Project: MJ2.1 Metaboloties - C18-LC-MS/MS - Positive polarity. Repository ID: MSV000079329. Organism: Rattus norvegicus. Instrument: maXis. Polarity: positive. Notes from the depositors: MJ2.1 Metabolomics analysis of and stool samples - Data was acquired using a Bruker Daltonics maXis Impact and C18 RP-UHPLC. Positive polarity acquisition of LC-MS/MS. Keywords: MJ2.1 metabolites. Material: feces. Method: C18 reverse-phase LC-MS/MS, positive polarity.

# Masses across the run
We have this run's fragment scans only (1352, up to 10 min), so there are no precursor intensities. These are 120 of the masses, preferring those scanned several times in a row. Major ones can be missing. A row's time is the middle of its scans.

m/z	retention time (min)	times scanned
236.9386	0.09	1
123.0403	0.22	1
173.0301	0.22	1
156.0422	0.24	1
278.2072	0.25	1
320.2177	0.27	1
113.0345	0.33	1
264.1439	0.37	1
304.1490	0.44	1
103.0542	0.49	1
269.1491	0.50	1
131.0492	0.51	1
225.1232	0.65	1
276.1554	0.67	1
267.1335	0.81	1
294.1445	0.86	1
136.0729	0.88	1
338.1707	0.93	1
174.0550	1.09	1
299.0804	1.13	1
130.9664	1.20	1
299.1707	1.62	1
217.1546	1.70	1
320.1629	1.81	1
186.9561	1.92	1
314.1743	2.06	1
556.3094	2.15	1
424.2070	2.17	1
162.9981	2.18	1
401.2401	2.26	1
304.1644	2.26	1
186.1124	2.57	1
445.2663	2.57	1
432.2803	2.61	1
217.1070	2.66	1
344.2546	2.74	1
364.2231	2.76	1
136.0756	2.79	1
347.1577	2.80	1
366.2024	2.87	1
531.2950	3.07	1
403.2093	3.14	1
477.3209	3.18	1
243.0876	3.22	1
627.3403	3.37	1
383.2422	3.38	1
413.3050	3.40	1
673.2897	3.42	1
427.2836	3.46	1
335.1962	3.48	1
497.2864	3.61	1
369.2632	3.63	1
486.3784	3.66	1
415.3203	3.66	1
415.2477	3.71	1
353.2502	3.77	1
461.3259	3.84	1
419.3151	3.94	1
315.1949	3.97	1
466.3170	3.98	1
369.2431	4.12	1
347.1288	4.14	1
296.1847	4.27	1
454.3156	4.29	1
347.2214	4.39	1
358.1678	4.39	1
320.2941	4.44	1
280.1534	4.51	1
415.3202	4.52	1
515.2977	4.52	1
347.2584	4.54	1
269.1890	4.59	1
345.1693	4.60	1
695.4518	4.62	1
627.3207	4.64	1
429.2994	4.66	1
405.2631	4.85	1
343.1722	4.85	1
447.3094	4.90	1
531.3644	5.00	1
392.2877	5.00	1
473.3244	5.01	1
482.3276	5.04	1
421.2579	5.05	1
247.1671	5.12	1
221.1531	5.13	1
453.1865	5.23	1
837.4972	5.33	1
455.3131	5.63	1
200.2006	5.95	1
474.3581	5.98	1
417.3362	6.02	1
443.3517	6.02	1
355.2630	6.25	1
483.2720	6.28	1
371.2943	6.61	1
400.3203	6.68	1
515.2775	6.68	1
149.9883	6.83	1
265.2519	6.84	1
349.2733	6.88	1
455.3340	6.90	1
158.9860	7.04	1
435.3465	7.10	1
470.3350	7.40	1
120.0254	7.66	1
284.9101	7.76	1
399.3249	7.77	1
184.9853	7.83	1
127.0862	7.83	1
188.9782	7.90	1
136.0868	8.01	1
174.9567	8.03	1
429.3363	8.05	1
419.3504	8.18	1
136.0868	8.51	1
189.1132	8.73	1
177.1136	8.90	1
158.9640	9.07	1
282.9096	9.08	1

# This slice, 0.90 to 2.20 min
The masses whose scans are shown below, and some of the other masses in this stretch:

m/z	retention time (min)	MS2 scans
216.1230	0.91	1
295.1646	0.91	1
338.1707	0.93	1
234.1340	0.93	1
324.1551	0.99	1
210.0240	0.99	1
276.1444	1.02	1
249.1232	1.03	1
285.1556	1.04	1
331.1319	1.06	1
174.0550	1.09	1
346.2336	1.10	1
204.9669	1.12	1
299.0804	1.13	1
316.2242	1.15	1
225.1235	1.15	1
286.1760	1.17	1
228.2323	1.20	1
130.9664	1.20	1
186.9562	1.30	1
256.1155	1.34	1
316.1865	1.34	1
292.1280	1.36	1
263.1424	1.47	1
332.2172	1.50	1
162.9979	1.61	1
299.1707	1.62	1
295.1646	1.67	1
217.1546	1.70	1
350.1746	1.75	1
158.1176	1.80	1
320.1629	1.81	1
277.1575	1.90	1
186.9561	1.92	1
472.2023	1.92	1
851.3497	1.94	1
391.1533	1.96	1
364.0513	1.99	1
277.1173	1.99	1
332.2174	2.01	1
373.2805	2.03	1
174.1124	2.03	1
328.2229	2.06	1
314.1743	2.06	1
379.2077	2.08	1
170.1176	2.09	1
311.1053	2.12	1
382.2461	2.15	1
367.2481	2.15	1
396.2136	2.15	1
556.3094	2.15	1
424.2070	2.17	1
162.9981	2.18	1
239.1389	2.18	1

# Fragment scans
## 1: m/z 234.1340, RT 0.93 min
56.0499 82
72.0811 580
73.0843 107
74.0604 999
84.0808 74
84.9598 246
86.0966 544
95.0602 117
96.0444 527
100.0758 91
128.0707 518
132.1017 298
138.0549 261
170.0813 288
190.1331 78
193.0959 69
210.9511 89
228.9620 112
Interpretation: Likely formula C10H19NO5 ([M+H]+, ion C10H20NO5+). Estimated probability 0.93. Class: Carboxylic acids and derivatives.
Assigned peaks:
- 56.0499 C3H6N+
- 72.0811 C4H10N+
- 74.0604 C3H8NO+
- 84.0808 C5H10N+
- 86.0966 C5H12N+
- 96.0444 C5H6NO+
- 100.0758 C5H10NO+
- 128.0707 C6H10NO2+
- 132.1017 C6H14NO2+
- 138.0549 C7H8NO2+
- 170.0813 C8H12NO3+

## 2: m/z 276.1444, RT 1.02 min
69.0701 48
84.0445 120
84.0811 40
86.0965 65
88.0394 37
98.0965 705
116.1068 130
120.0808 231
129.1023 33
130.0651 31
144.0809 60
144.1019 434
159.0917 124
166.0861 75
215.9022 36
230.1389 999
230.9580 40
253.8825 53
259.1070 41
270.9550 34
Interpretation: Likely formula C12H21NO6 ([M+H]+, ion C12H22NO6+). Estimated probability 0.98. Class: Carboxylic acids and derivatives.
Assigned peaks:
- 69.0701 C5H9+
- 84.0445 C4H6NO+
- 84.0811 C5H10N+
- 86.0965 C5H12N+
- 98.0965 C6H12N+
- 116.1068 C6H14NO+
- 120.0808 C8H10N+
- 144.0809 C10H10N+
- 144.1019 C7H14NO2+
- 166.0861 C9H12NO2+
- 230.1389 C11H20NO4+ loss of CH2O2

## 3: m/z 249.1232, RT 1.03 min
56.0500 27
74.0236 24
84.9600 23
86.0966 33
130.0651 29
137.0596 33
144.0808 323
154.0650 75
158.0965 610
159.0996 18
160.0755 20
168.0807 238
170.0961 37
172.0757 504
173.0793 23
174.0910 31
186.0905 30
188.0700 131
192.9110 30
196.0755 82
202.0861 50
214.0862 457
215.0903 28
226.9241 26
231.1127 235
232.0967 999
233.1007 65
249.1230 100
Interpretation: Likely formula C13H16N2O3 ([M+H]+, ion C13H17N2O3+). Estimated probability 0.80.
Assigned peaks:
- 144.0808 C10H10N+
- 154.0650 C11H8N+
- 158.0965 C11H12N+ loss of C2H5NO3
- 168.0807 C12H10N+
- 172.0757 C11H10NO+ loss of C2H7NO2
- 188.0700 C11H10NO2+ loss of C2H7NO
- 196.0755 C13H10NO+ loss of 2 H2O + NH3
- 202.0861 C12H12NO2+ loss of CH5NO
- 214.0862 C13H12NO2+ loss of H2O + NH3
- 231.1127 C13H15N2O2+ loss of H2O
- 232.0967 C13H14NO3+ loss of NH3
- 249.1230 precursor
Structure candidates for C13H16N2O3 [M+H]+, most likely first:
- 2-amino-3-[2-(2-hydroxyethyl)-1H-indol-3-yl]propanoic acid, NC(Cc1c(CCO)[nH]c2ccccc12)C(=O)O 19%
- NC(CC12OCCC1Nc1ccccc12)C(=O)O 3%
- NC(CC12CCOC1Nc1ccccc12)C(=O)O 3%
- other 75%

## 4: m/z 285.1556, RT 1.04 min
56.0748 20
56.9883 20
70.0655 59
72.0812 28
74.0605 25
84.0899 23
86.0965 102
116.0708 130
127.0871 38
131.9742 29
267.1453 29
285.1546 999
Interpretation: Likely formula C12H20N4O4 ([M+H]+, ion C12H21N4O4+). Estimated probability 0.71.
Assigned peaks:
- 70.0655 C4H8N+
- 72.0812 C4H10N+
- 74.0605 C3H8NO+
- 86.0965 C5H12N+
- 116.0708 C5H10NO2+
- 127.0871 C6H11N2O+
- 267.1453 C12H19N4O3+ loss of H2O
- 285.1546 precursor

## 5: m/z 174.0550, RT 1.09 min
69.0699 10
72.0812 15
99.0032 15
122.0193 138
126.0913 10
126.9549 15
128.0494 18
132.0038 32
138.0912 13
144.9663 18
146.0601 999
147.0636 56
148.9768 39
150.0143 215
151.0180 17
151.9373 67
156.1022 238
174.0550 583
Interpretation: Likely formula C10H7NO2 ([M+H]+, ion C10H8NO2+). Estimated probability 0.98.
Assigned peaks:
- 146.0601 C9H8NO+ loss of CO
- 174.0550 precursor
Structure candidates for C10H7NO2 [M+H]+, most likely first:
- 2-quinolinecarboxylic acid, O=C(O)c1ccc2ccccc2n1 38%
- other 62%

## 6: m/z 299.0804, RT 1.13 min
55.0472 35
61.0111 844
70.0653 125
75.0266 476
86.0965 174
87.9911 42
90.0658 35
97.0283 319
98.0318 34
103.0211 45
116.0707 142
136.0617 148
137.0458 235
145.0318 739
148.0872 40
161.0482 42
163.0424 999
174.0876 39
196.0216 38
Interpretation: Level 2: 5'-Methylthioinosine | C11H14N4O4S | [M+H]+ | CSCC1OC(n2cnc3c(=O)nc[nH]c32)C(O)C1O. Belongs to 5-deoxyribonucleosides.
Assigned peaks:
- 61.0111 C2H5S+
- 75.0266 C3H7S+
- 97.0283 C5H5O2+
- 103.0211 C4H7OS+
- 137.0458 C5H5N4O+ (piece *n1cnc2c(=O)nc[nH]c21)
- 145.0318 C6H9O2S+
- 163.0424 C6H11O3S+ (piece *C1OC(CSC)C(O)C1O)

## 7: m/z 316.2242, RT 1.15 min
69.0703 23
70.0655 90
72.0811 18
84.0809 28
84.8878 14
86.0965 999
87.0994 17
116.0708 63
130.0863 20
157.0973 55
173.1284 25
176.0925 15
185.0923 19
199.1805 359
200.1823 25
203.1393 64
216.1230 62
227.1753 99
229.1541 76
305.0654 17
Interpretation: Likely formula C15H29N3O4 ([M+H]+, ion C15H30N3O4+). Estimated probability 0.97. Class: Polypeptides.
Assigned peaks:
- 70.0655 C4H8N+
- 86.0965 C5H12N+
- 116.0708 C5H10NO2+
- 157.0973 C7H13N2O2+
- 199.1805 C11H23N2O+
- 203.1393 C9H19N2O3+
- 216.1230 C10H18NO4+
- 227.1753 C12H23N2O2+ loss of C3H7NO2
- 229.1541 C11H21N2O3+ loss of C4H9NO
Structure candidates for C15H29N3O4 [M+H]+, most likely first:
- Ile-Ile-Ala, CCC(C)C(N)C(=O)NC(C(=O)NC(C)C(=O)O)C(C)CC 9%
- Leu-Leu-Ala, CC(C)CC(N)C(=O)NC(CC(C)C)C(=O)NC(C)C(=O)O 6%
- Ile-Leu-Ala, CCC(C)C(N)C(=O)NC(CC(C)C)C(=O)NC(C)C(=O)O 6%
- Leu-Ile-Ala, CCC(C)C(NC(=O)C(N)CC(C)C)C(=O)NC(C)C(=O)O 5%
- other 74%

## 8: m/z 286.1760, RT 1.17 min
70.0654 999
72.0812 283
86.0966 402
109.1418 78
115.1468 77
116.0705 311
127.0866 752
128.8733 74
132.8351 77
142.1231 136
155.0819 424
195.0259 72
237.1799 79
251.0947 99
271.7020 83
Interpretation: Likely formula C13H23N3O4 ([M+H]+, ion C13H24N3O4+). Estimated probability 0.96.
Assigned peaks:
- 70.0654 C4H8N+
- 72.0812 C4H10N+
- 86.0966 C5H12N+
- 116.0705 C5H10NO2+
- 127.0866 C6H11N2O+
- 142.1231 C8H16NO+
- 155.0819 C7H11N2O2+
Structure candidates for C13H23N3O4 [M+H]+, most likely first:
- Gly-Pro-Ile, CCC(C)C(NC(=O)C1CCCN1C(=O)CN)C(=O)O 15%
- Gly-Pro-Leu, CC(C)CC(NC(=O)C1CCCN1C(=O)CN)C(=O)O 10%
- other 75%

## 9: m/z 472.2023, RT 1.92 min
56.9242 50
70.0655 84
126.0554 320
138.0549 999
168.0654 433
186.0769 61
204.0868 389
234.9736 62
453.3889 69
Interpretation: Tentative composition C18H34NO13+. Estimated probability 0.85. Class: Organooxygen compounds.
Assigned peaks:
- 70.0655 C4H8N+
- 126.0554 C6H8NO2+
- 138.0549 C7H8NO2+
- 168.0654 C8H10NO3+
- 186.0769 C8H12NO4+
- 204.0868 C8H14NO5+
Structure candidates for C18H33NO13 [M+H]+, most likely first:
- CC(=O)NC1C(OCCOCCO)OC(CO)C(OC2OC(CO)C(O)C(O)C2O)C1O 11%
- other 89%

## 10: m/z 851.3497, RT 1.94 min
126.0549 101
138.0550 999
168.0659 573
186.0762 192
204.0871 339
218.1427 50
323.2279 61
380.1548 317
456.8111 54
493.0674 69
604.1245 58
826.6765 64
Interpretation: Low-mass fragments fit 168.0659 C8H10NO3+, 138.0550 C7H8NO2+.

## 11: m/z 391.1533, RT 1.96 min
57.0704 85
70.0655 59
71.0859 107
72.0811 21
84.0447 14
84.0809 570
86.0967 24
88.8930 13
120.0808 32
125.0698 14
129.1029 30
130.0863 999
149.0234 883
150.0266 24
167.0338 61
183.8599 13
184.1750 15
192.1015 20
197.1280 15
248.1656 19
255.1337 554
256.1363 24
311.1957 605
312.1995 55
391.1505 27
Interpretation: Ranked ion formulas (unconfirmed): C16H27N2O7S+, score 0.34. Neutral losses: SO3 to 311.1957. Low-mass fragments fit 84.0809 C5H10N+, 71.0859 C5H11+, 70.0655 C4H8N+, 57.0704 C4H9+. Possible markers: 84.0809 (lysine or pipecolate immonium).

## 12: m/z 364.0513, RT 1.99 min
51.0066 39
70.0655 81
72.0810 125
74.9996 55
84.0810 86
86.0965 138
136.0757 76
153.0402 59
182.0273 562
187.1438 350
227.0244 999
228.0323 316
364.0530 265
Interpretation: Low-mass fragments fit 136.0757 C8H10NO+, 86.0965 C5H12N+, 84.0810 C5H10N+, 72.0810 C4H10N+, 70.0655 C4H8N+.

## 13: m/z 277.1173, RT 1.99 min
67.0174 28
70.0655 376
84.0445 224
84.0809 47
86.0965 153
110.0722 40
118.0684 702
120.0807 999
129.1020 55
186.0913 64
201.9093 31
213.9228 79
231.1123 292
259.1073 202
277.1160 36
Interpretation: [M+H]+ of C14H16N2O4; a weak lead is 3-(5-benzyl-3,6-dioxopiperazin-2-yl)propanoic acid, O=C(O)CCC1NC(=O)C(Cc2ccccc2)NC1=O or something close to it. Estimated probability 0.66. Class: Carboxylic acids and derivatives.
Assigned peaks:
- 70.0655 C4H8N+
- 84.0445 C4H6NO+
- 84.0809 C5H10N+
- 86.0965 C5H12N+
- 120.0807 C8H10N+
- 129.1020 C6H13N2O+
- 186.0913 C12H12NO+ loss of C2H5NO3
- 231.1123 C13H15N2O2+ loss of CH2O2
- 259.1073 C14H15N2O3+ loss of H2O
- 277.1160 precursor

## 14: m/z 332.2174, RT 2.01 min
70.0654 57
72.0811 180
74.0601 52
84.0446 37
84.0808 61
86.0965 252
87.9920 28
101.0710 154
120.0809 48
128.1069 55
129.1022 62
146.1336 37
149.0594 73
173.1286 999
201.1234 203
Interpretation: Likely formula C15H29N3O5 ([M+H]+, ion C15H30N3O5+). Estimated probability 0.96.
Assigned peaks:
- 70.0654 C4H8N+
- 72.0811 C4H10N+
- 74.0601 C3H8NO+
- 84.0808 C5H10N+
- 86.0965 C5H12N+
- 101.0710 C4H9N2O+
- 120.0809 C8H10N+
- 128.1069 C7H14NO+
- 129.1022 C6H13N2O+
- 149.0594 C9H9O2+
- 173.1286 C8H17N2O2+
- 201.1234 C9H17N2O3+
Structure candidates for C15H29N3O5 [M+H]+, most likely first:
- Thr-Val-Leu, CC(C)CC(NC(=O)C(NC(=O)C(N)C(C)O)C(C)C)C(=O)O 20%
- Thr-Val-Ile, CCC(C)C(NC(=O)C(NC(=O)C(N)C(C)O)C(C)C)C(=O)O 14%
- other 66%

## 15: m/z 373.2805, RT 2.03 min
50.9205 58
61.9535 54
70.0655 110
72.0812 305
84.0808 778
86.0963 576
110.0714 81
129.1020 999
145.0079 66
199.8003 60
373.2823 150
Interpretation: [M+H]+ of C18H36N4O4; a weak lead is Lys-Leu-Ile, CCC(C)C(NC(=O)C(CC(C)C)NC(=O)C(N)CCCCN)C(=O)O or something close to it. Estimated probability 0.51. Class: Polypeptides.
Assigned peaks:
- 70.0655 C4H8N+
- 72.0812 C4H10N+
- 84.0808 C5H10N+
- 86.0963 C5H12N+
- 110.0714 C5H8N3+
- 129.1020 C6H13N2O+
- 373.2823 precursor

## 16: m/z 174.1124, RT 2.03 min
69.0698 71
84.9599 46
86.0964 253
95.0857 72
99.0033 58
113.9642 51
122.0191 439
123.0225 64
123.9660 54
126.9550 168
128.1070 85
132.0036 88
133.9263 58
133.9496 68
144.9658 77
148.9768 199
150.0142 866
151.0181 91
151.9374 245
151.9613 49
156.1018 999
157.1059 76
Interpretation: Likely formula C8H15NO3 ([M+H]+, ion C8H16NO3+). Some main peaks are unassigned, so the spectrum may be mixed.

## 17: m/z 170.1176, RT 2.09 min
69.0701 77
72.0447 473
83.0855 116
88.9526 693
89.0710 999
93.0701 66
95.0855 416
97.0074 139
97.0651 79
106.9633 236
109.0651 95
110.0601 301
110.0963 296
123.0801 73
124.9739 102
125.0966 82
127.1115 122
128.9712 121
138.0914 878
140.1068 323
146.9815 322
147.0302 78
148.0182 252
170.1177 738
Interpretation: Tentative composition C9H16NO2+. Estimated probability 0.77.
Assigned peaks:
- 69.0701 C5H9+
- 72.0447 C3H6NO+ loss of C6H10O
- 83.0855 C6H11+ loss of C3H5NO2
- 93.0701 C7H9+ loss of C2H7NO2
- 95.0855 C7H11+ loss of C2H5NO2
- 97.0651 C6H9O+ loss of C3H7NO
- 109.0651 C7H9O+ loss of C2H7NO
- 110.0601 C6H8NO+ loss of C3H8O
- 110.0963 C7H12N+ loss of C2H4O2
- 123.0801 C8H11O+ loss of CH5NO
- 125.0966 C8H13O+ loss of CH3NO
- 127.1115 C8H15O+ loss of HNCO
- 138.0914 C8H12NO+ loss of CH4O
- 140.1068 C8H14NO+ loss of CH2O
- 170.1177 precursor

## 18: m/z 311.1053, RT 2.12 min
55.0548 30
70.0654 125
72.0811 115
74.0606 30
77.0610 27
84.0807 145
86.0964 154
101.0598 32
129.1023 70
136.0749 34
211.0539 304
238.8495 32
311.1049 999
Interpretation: Ranked ion formulas (unconfirmed): C14H19N2O4S+, score 0.52. The first would be C14H18N2O4S as [M+H]+. Under C14H19N2O4S+: assigned ions: 211.0539 C9H11N2O2S+, 136.0749 C8H10NO+, 129.1023 C6H13N2O+, 101.0598 C5H9O2+, 86.0964 C5H12N+, 84.0807 C5H10N+, 74.0606 C3H8NO+, 72.0811 C4H10N+, 70.0654 C4H8N+, 55.0548 C4H7+.

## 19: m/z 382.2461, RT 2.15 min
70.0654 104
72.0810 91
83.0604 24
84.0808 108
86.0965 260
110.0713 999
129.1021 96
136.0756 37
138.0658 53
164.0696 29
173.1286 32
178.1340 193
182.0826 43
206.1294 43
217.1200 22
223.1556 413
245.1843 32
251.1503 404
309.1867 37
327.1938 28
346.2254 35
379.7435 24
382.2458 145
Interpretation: Likely formula C18H31N5O4 ([M+H]+, ion C18H32N5O4+). Estimated probability 0.98. Class: Polypeptides.
Assigned peaks:
- 70.0654 C4H8N+
- 72.0810 C4H10N+
- 84.0808 C5H10N+
- 86.0965 C5H12N+
- 110.0713 C5H8N3+
- 129.1021 C6H13N2O+
- 138.0658 C6H8N3O+
- 178.1340 C10H16N3+
- 206.1294 C11H16N3O+
- 223.1556 C11H19N4O+
- 251.1503 C12H19N4O2+
- 382.2458 precursor
Structure candidates for C18H31N5O4 [M+H]+, most likely first:
- CC(C)CC(NC(=O)C(CC(C)C)NC(=O)C(N)Cc1cnc[nH]1)C(=O)O 16%
- CCC(C)C(NC(=O)C(CC(C)C)NC(=O)C(N)Cc1cnc[nH]1)C(=O)O 8%
- CCC(C)C(NC(=O)C(NC(=O)C(N)Cc1cnc[nH]1)C(C)CC)C(=O)O 8%
- CCC(C)C(NC(=O)C(N)Cc1cnc[nH]1)C(=O)NC(CC(C)C)C(=O)O 6%
- other 62%

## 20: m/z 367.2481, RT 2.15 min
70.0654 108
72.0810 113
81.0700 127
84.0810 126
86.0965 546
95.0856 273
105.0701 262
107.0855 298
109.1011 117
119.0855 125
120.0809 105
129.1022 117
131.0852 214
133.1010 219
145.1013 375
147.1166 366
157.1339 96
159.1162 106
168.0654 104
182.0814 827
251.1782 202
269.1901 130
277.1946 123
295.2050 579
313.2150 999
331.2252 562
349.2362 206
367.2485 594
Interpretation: Low-mass fragments fit 159.1162 C12H15+, 157.1339 C8H17N2O+, 147.1166 C11H15+, 145.1013 C11H13+, 133.1010 C10H13+, 131.0852 C10H11+, 120.0809 C8H10N+, 119.0855 C9H11+, 109.1011 C8H13+, 107.0855 C8H11+, 105.0701 C8H9+, 95.0856 C7H11+, 86.0965 C5H12N+, 84.0810 C5H10N+, 81.0700 C6H9+, 72.0810 C4H10N+, 70.0654 C4H8N+. Possible markers: 86.0965 (leucine or isoleucine immonium).

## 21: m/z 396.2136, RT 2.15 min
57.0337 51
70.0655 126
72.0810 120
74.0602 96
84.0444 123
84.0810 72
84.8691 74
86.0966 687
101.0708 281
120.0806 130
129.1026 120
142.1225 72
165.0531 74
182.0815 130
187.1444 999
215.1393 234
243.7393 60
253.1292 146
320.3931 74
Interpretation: Likely formula C19H29N3O6 ([M+H]+, ion C19H30N3O6+). Estimated probability 0.98. Class: Polypeptides.
Assigned peaks:
- 57.0337 C3H5O+
- 70.0655 C4H8N+
- 72.0810 C4H10N+
- 74.0602 C3H8NO+
- 84.0444 C4H6NO+
- 84.0810 C5H10N+
- 86.0966 C5H12N+
- 101.0708 C4H9N2O+
- 120.0806 C8H10N+
- 129.1026 C6H13N2O+
- 142.1225 C8H16NO+
- 182.0815 C9H12NO3+
- 187.1444 C9H19N2O2+
- 215.1393 C10H19N2O3+
Structure candidates for C19H29N3O6 [M+H]+, most likely first:
- Thr-Leu-Tyr, CC(C)CC(NC(=O)C(N)C(C)O)C(=O)NC(Cc1ccc(O)cc1)C(=O)O 27%
- Thr-Ile-Tyr, CCC(C)C(NC(=O)C(N)C(C)O)C(=O)NC(Cc1ccc(O)cc1)C(=O)O 11%
- other 62%

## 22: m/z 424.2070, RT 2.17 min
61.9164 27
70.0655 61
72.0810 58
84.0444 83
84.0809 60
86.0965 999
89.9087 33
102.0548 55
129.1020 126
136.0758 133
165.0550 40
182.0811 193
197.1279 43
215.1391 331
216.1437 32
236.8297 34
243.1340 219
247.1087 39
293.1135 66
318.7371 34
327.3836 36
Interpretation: [M+H]+ of C20H29N3O7; a weak lead is Ile-Glu-Tyr, CCC(C)C(N)C(=O)NC(CCC(=O)O)C(=O)NC(Cc1ccc(O)cc1)C(=O)O or something close to it. Estimated probability 0.51. Class: Polypeptides.
Assigned peaks:
- 70.0655 C4H8N+
- 72.0810 C4H10N+
- 84.0444 C4H6NO+
- 84.0809 C5H10N+
- 86.0965 C5H12N+
- 102.0548 C4H8NO2+
- 129.1020 C6H13N2O+
- 136.0758 C8H10NO+
- 182.0811 C9H12NO3+
- 197.1279 C10H17N2O2+
- 215.1391 C10H19N2O3+
- 243.1340 C11H19N2O4+
- 293.1135 C14H17N2O5+

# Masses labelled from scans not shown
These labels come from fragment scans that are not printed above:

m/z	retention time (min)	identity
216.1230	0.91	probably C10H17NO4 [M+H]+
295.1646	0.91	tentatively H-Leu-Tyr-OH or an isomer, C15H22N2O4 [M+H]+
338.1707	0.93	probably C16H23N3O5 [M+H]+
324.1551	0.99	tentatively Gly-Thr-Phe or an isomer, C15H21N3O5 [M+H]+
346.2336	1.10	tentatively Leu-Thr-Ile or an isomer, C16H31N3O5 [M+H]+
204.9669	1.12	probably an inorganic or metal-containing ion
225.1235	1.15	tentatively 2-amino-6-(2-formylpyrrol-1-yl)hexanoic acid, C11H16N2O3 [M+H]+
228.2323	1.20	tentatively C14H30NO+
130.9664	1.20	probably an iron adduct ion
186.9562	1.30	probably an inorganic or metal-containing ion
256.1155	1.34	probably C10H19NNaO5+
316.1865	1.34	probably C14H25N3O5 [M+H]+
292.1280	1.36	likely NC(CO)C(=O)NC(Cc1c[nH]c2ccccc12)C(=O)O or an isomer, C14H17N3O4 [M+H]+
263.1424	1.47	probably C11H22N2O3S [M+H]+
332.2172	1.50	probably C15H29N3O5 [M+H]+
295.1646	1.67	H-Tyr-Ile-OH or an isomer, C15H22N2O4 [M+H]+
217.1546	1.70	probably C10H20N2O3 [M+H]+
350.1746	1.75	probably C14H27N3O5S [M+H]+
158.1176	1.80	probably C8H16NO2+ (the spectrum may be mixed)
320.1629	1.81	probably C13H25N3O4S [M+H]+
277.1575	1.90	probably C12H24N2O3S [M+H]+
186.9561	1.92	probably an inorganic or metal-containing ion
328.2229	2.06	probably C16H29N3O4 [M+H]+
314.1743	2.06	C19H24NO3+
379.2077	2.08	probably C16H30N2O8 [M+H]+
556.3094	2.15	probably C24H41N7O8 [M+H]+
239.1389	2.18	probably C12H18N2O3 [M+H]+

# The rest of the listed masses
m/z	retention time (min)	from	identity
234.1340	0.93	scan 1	probably C10H19NO5 [M+H]+
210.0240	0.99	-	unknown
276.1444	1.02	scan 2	probably C12H21NO6 [M+H]+
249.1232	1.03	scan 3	probably C13H16N2O3 [M+H]+
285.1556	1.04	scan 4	probably C12H20N4O4 [M+H]+
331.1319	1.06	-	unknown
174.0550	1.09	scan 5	probably C10H7NO2 [M+H]+
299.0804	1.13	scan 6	putatively 5'-Methylthioinosine, C11H14N4O4S [M+H]+
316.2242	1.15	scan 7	probably C15H29N3O4 [M+H]+
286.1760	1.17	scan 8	probably C13H23N3O4 [M+H]+
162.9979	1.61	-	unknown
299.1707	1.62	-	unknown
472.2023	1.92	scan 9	tentatively C18H34NO13+
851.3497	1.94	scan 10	unknown
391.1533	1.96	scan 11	unknown
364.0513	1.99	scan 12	unknown
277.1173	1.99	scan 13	tentatively 3-(5-benzyl-3,6-dioxopiperazin-2-yl)propanoic acid or an isomer, C14H16N2O4 [M+H]+
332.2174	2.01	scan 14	probably C15H29N3O5 [M+H]+
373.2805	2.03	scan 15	tentatively Lys-Leu-Ile or an isomer, C18H36N4O4 [M+H]+
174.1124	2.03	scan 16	probably C8H15NO3 [M+H]+ (the spectrum may be mixed)
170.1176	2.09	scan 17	tentatively C9H16NO2+
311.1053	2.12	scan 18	unknown
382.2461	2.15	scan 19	probably C18H31N5O4 [M+H]+
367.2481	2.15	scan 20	unknown
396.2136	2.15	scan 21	probably C19H29N3O6 [M+H]+
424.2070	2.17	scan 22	tentatively Ile-Glu-Tyr or an isomer, C20H29N3O7 [M+H]+
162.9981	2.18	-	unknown